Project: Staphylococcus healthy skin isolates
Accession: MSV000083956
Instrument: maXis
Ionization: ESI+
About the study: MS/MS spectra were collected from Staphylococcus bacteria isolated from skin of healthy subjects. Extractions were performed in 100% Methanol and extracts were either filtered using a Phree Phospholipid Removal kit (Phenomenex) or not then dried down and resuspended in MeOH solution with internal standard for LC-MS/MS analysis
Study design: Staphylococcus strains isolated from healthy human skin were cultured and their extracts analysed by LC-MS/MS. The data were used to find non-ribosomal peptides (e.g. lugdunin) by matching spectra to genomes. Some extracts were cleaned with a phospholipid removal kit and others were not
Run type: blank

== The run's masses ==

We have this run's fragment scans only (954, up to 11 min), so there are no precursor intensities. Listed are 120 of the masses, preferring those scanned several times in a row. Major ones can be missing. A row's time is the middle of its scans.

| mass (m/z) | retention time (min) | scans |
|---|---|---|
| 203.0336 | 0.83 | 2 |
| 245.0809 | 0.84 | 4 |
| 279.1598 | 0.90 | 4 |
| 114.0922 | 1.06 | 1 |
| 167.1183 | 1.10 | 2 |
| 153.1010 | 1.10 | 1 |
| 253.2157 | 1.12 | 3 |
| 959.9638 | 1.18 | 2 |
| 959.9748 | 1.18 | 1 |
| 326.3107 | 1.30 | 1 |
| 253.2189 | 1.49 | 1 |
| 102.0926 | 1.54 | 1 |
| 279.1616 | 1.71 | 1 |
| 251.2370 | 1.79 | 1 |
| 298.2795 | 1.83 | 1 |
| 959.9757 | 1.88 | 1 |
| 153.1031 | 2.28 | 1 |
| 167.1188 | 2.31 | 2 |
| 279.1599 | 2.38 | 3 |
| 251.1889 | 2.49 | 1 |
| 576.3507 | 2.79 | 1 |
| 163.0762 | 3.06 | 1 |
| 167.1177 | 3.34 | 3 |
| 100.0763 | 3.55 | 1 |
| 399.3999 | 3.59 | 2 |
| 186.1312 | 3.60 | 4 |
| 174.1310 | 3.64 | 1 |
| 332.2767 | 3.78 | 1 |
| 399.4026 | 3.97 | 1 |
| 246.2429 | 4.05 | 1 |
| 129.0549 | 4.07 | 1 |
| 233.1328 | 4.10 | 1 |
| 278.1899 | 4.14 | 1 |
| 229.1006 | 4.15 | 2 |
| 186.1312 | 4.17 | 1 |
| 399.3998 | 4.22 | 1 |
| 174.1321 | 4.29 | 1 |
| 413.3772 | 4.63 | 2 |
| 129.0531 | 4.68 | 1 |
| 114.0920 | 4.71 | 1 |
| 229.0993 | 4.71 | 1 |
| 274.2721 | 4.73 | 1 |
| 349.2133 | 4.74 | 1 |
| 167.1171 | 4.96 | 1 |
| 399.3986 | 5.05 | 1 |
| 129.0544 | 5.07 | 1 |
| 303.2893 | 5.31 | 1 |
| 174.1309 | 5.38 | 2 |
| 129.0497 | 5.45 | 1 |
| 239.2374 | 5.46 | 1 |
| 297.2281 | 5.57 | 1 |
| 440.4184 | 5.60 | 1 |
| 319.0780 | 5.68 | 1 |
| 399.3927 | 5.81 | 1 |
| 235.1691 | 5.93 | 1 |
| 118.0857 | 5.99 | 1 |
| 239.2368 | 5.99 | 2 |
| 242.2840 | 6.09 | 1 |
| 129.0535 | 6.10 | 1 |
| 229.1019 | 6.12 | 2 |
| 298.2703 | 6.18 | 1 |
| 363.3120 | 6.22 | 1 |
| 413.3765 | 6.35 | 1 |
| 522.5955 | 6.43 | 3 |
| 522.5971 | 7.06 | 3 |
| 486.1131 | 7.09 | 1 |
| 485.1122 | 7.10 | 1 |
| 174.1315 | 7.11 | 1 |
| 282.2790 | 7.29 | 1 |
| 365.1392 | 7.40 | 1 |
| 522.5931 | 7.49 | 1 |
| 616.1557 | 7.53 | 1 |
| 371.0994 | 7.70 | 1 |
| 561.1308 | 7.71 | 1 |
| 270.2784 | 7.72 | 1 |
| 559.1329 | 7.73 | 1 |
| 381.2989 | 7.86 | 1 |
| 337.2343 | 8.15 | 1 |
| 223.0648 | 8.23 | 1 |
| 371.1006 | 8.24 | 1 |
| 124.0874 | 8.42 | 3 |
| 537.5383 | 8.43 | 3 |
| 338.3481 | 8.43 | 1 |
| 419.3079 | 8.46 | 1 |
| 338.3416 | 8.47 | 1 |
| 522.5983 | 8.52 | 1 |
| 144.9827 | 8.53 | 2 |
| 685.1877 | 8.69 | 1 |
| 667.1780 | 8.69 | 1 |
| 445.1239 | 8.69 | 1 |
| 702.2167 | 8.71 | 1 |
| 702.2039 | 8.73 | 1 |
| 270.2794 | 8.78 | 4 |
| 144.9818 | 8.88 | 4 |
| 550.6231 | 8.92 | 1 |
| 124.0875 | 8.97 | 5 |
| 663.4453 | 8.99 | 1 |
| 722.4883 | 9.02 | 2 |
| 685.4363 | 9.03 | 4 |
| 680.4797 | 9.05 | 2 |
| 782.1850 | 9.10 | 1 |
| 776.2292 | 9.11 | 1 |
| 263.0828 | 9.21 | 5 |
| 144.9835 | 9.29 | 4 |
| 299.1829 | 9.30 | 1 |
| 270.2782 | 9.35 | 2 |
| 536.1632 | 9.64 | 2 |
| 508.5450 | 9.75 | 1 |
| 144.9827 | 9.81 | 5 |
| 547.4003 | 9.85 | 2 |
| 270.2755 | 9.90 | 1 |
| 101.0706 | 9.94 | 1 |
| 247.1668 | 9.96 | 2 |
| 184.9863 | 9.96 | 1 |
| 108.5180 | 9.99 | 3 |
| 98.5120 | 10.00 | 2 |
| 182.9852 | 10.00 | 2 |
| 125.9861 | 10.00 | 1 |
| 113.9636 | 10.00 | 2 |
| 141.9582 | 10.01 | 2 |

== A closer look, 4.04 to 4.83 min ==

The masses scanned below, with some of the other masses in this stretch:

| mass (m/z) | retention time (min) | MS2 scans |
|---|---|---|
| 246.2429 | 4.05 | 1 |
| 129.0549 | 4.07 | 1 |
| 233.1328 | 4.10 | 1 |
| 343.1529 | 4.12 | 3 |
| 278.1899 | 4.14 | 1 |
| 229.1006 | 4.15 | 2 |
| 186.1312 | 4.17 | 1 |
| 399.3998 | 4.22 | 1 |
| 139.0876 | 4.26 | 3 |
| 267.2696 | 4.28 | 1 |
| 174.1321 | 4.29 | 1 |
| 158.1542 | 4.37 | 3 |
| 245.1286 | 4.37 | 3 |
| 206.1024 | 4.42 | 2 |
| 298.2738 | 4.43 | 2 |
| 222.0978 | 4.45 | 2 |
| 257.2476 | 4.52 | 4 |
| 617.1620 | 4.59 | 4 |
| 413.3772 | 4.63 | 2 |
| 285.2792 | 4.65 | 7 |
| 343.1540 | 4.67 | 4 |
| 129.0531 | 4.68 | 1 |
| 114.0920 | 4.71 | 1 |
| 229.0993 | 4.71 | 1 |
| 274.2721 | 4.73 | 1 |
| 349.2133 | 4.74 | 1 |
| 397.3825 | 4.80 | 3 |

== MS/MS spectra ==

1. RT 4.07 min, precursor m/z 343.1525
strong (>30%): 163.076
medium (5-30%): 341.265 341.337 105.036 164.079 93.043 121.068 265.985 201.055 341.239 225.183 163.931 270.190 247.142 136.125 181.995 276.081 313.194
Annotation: [M+H]+ of C20H22O5; probably Di(propylene glycol) dibenzoate, CC(COCC(C)OC(=O)c1ccccc1)OC(=O)c1ccccc1 or a near isomer. Some main peaks are unassigned, so the spectrum may be mixed.

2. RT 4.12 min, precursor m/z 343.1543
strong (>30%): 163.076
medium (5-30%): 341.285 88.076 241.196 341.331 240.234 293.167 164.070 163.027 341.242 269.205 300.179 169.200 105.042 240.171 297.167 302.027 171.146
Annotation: Tentatively Di(propylene glycol) dibenzoate, CC(COCC(C)OC(=O)c1ccccc1)OC(=O)c1ccccc1 or a related isomer (C20H22O5, [M+H]+). This scan alone may not settle the call.
Possible structures for C20H22O5 [M+H]+ (probability):
Di(propylene glycol) dibenzoate, CC(COCC(C)OC(=O)c1ccccc1)OC(=O)c1ccccc1 (31%)
3-(3-benzoyloxypropoxy)propyl benzoate, O=C(OCCCOCCCOC(=O)c1ccccc1)c1ccccc1 (4%)
2-(2-benzoyloxypropoxy)propyl benzoate, CC(COC(=O)c1ccccc1)OCC(C)OC(=O)c1ccccc1 (4%)
something else (61%)
Assigned peaks:
163.076 C10H11O2+

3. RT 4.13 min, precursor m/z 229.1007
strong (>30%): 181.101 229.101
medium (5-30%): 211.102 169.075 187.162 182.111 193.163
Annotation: Formula candidates: C18H13+ 0.10. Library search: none.

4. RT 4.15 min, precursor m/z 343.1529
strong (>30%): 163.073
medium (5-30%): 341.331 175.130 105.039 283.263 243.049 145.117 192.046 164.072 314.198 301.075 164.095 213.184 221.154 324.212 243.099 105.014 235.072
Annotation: Best ion formula, uncertain: C20H23O5+. This scan alone may not settle the call. Some main peaks are unassigned, so the spectrum may be mixed.

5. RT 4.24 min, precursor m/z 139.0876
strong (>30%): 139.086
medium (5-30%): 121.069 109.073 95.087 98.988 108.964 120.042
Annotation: Ion formula C7H11N2O+; adduct and structure open. This scan alone may not settle the call.

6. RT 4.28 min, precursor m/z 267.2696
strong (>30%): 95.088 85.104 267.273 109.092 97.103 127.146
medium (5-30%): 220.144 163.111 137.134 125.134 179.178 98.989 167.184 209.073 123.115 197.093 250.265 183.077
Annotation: By mass alone: 137.134 C10H17+. Formula: undetermined. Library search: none.

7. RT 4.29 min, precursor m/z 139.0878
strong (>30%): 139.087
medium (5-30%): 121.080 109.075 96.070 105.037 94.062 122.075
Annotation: Best ion formula, uncertain: C7H11N2O+. This scan alone may not settle the call.

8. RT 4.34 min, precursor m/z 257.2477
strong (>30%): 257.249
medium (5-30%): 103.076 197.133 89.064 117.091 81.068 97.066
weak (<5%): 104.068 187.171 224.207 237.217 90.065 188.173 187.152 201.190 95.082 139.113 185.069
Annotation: Best ion formula, uncertain: C16H33O2+.

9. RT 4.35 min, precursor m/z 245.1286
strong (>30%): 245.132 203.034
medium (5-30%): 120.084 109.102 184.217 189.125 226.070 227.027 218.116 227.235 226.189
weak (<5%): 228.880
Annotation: Mass differences fit HCN to 218.116. By mass alone: 109.102 C8H13+. Formula: undetermined. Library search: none.

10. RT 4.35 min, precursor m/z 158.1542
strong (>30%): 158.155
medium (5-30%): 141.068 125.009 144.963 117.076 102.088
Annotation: Ion formula C9H20NO+; adduct and structure open. This scan alone may not settle the call.

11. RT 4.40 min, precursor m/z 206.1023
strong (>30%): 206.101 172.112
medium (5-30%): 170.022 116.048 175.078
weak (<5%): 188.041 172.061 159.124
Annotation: Best ion formula, uncertain: C9H20NS2+.

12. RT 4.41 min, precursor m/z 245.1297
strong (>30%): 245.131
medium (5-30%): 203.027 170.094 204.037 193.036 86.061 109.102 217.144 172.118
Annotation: Best ion formula, uncertain: C14H17N2O2+. This scan alone may not settle the call.

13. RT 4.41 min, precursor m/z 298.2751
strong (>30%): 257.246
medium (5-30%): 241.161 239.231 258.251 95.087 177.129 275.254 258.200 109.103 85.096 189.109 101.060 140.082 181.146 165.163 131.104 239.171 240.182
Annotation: Best ion formula, uncertain: C18H36NO2+.
Assigned peaks:
257.246 C16H33O2+
165.163 C12H21+
109.103 C8H13+
101.060 C5H9O2+
95.087 C7H11+

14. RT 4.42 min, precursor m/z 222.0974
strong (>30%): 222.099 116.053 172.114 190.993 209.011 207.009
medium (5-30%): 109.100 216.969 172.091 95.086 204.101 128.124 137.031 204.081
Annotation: Best ion formula, uncertain: C9H20NOS2+. The call may need more than this one scan.
Possible structures for C9H19NOS2 [M+H]+ (probability):
hydroxy N,N-dibutylcarbamodithioate, CCCCN(CCCC)C(=S)SO (26%)
something else (74%)
Assigned peaks:
222.099 C9H20NOS2+ precursor
172.114 C9H18NS+
116.053 C5H10NS+
109.100 C8H13+
95.086 C7H11+

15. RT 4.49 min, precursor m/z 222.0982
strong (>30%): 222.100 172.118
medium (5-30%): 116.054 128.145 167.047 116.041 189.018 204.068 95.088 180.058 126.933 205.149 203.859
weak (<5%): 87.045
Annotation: By mass alone: 87.045 C4H7O2+. Formula: undetermined. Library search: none.

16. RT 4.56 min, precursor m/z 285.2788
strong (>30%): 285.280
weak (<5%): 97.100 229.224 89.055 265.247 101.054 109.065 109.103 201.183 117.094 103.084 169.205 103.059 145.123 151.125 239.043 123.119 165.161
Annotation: Best ion formula, uncertain: C18H37O2+.

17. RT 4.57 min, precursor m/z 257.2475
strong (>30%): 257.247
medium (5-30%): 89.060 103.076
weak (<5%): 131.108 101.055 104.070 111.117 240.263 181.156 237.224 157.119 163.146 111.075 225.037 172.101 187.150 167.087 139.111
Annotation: Best ion formula, uncertain: C16H33O2+.

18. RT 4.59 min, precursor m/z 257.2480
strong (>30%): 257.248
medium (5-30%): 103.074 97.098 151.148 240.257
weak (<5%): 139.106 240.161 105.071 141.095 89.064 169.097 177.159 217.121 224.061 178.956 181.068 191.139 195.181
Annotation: Best ion formula, uncertain: C16H33O2+.

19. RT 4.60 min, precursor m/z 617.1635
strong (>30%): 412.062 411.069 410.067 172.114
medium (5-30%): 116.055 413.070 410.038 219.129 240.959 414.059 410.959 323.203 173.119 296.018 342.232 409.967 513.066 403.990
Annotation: Formula: undetermined. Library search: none.

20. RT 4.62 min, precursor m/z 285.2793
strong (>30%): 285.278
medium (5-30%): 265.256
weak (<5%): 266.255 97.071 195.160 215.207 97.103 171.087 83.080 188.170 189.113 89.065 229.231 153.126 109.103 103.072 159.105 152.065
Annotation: Best ion formula, uncertain: C18H37O2+. This scan alone may not settle the call.

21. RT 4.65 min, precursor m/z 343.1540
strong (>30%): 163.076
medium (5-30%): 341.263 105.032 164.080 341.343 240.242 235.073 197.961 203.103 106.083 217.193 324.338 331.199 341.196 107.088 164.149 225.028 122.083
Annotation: [M+H]+ of C20H22O5; probably Di(propylene glycol) dibenzoate, CC(COCC(C)OC(=O)c1ccccc1)OC(=O)c1ccccc1 or a near isomer.
Possible structures for C20H22O5 [M+H]+ (probability):
Di(propylene glycol) dibenzoate, CC(COCC(C)OC(=O)c1ccccc1)OC(=O)c1ccccc1 (43%)
2-(2-benzoyloxypropoxy)propyl benzoate, CC(COC(=O)c1ccccc1)OCC(C)OC(=O)c1ccccc1 (4%)
something else (53%)
Assigned peaks:
163.076 C10H11O2+
105.032 C7H5O+

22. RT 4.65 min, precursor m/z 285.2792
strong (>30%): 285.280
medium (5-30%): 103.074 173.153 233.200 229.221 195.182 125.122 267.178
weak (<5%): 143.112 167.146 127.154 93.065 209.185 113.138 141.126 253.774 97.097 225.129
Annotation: Best ion formula, uncertain: C18H37O2+.

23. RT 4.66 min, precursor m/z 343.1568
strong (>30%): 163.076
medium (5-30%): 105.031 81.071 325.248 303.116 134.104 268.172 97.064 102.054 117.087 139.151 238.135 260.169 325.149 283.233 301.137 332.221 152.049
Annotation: Tentatively Di(propylene glycol) dibenzoate, CC(COCC(C)OC(=O)c1ccccc1)OC(=O)c1ccccc1 or a related isomer (C20H22O5, [M+H]+). This scan alone may not settle the call.
Possible structures for C20H22O5 [M+H]+ (probability):
Di(propylene glycol) dibenzoate, CC(COCC(C)OC(=O)c1ccccc1)OC(=O)c1ccccc1 (31%)
2-(2-benzoyloxypropoxy)propyl benzoate, CC(COC(=O)c1ccccc1)OCC(C)OC(=O)c1ccccc1 (3%)
something else (66%)
Assigned peaks:
163.076 C10H11O2+
105.031 C7H5O+
97.064 C6H9O+
81.071 C6H9+

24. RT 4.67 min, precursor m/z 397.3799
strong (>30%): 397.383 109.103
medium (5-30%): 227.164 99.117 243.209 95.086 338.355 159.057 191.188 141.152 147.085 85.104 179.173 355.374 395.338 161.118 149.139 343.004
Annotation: By mass alone: 149.139 C5H17N4O+, 109.103 C8H13+, 99.117 C7H15+. Formula: undetermined. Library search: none.

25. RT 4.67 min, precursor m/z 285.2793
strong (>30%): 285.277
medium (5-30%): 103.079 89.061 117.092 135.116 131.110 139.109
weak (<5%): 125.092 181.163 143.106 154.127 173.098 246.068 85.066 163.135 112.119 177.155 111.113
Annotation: Best ion formula, uncertain: C18H37O2+.

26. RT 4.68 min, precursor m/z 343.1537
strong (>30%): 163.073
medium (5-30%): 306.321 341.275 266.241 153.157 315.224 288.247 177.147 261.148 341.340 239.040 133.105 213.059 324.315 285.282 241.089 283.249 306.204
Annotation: Best ion formula, uncertain: C20H23O5+. This scan alone may not settle the call. Some main peaks are unassigned, so the spectrum may be mixed.

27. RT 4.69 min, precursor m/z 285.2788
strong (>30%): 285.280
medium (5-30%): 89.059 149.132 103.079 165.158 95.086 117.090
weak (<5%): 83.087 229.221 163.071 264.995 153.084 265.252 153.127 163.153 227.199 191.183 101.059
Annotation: Best ion formula, uncertain: C18H37O2+.

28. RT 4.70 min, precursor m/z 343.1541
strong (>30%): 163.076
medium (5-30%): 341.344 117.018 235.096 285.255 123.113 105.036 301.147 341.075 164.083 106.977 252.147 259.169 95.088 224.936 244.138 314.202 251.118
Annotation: [M+H]+ of C20H22O5; probably Di(propylene glycol) dibenzoate, CC(COCC(C)OC(=O)c1ccccc1)OC(=O)c1ccccc1 or a near isomer.
Possible structures for C20H22O5 [M+H]+ (probability):
Di(propylene glycol) dibenzoate, CC(COCC(C)OC(=O)c1ccccc1)OC(=O)c1ccccc1 (43%)
2-(2-benzoyloxypropoxy)propyl benzoate, CC(COC(=O)c1ccccc1)OCC(C)OC(=O)c1ccccc1 (3%)
something else (54%)
Assigned peaks:
259.169 C17H23O2+
235.096 C13H15O4+
163.076 C10H11O2+
117.018 C4H5O4+

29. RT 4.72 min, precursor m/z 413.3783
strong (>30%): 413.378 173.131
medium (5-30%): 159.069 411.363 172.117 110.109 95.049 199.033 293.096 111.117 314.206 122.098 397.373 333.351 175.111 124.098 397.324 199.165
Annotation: By mass alone: 122.098 C8H12N+, 111.117 C8H15+. Formula: undetermined. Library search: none.

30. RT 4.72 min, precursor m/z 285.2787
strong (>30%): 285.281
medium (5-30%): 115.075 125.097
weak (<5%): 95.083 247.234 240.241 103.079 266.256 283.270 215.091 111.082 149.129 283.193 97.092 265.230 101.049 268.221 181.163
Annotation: Best ion formula, uncertain: C18H37O2+.

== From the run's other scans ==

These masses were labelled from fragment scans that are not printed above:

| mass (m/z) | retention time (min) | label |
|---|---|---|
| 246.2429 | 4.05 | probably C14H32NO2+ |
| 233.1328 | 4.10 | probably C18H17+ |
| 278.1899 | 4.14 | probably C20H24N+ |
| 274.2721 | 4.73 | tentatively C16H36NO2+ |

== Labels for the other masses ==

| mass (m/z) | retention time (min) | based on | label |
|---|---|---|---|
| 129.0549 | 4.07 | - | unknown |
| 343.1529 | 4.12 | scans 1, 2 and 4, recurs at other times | likely Di(propylene glycol) dibenzoate or an isomer, C20H22O5 [M+H]+ (the spectrum may be mixed), usually a lab contaminant (perhaps background, or a peak's tail) |
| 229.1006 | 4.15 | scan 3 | unknown |
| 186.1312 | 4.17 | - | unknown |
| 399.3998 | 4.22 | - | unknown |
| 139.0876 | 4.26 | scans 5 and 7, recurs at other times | probably C7H11N2O+ (perhaps background, or a peak's tail) |
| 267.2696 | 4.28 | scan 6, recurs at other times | unknown (perhaps background, or a peak's tail) |
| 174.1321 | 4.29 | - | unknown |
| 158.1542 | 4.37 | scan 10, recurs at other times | probably C9H20NO+ (perhaps background, or a peak's tail) |
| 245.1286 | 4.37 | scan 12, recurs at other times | tentatively C14H17N2O2+ (perhaps background, or a peak's tail) |
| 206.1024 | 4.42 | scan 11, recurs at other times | tentatively C9H20NS2+ (perhaps background, or a peak's tail) |
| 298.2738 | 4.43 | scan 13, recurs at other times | tentatively C18H36NO2+ (perhaps background, or a peak's tail) |
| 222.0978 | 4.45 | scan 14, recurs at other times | tentatively C9H20NOS2+ (perhaps background, or a peak's tail) |
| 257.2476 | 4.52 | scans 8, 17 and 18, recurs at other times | tentatively C16H33O2+ (perhaps background, or a peak's tail) |
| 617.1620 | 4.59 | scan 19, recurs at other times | unknown (perhaps background, or a peak's tail) |
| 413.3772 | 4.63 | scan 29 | unknown |
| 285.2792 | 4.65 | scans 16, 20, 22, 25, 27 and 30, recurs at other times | tentatively C18H37O2+ (perhaps background, or a peak's tail) |
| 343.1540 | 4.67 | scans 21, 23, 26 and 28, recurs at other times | likely Di(propylene glycol) dibenzoate or an isomer, C20H22O5 [M+H]+, usually a lab contaminant (perhaps background, or a peak's tail) |
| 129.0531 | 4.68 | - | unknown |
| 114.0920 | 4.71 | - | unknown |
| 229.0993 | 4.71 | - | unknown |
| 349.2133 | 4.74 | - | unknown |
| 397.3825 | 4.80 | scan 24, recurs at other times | unknown (perhaps background, or a peak's tail) |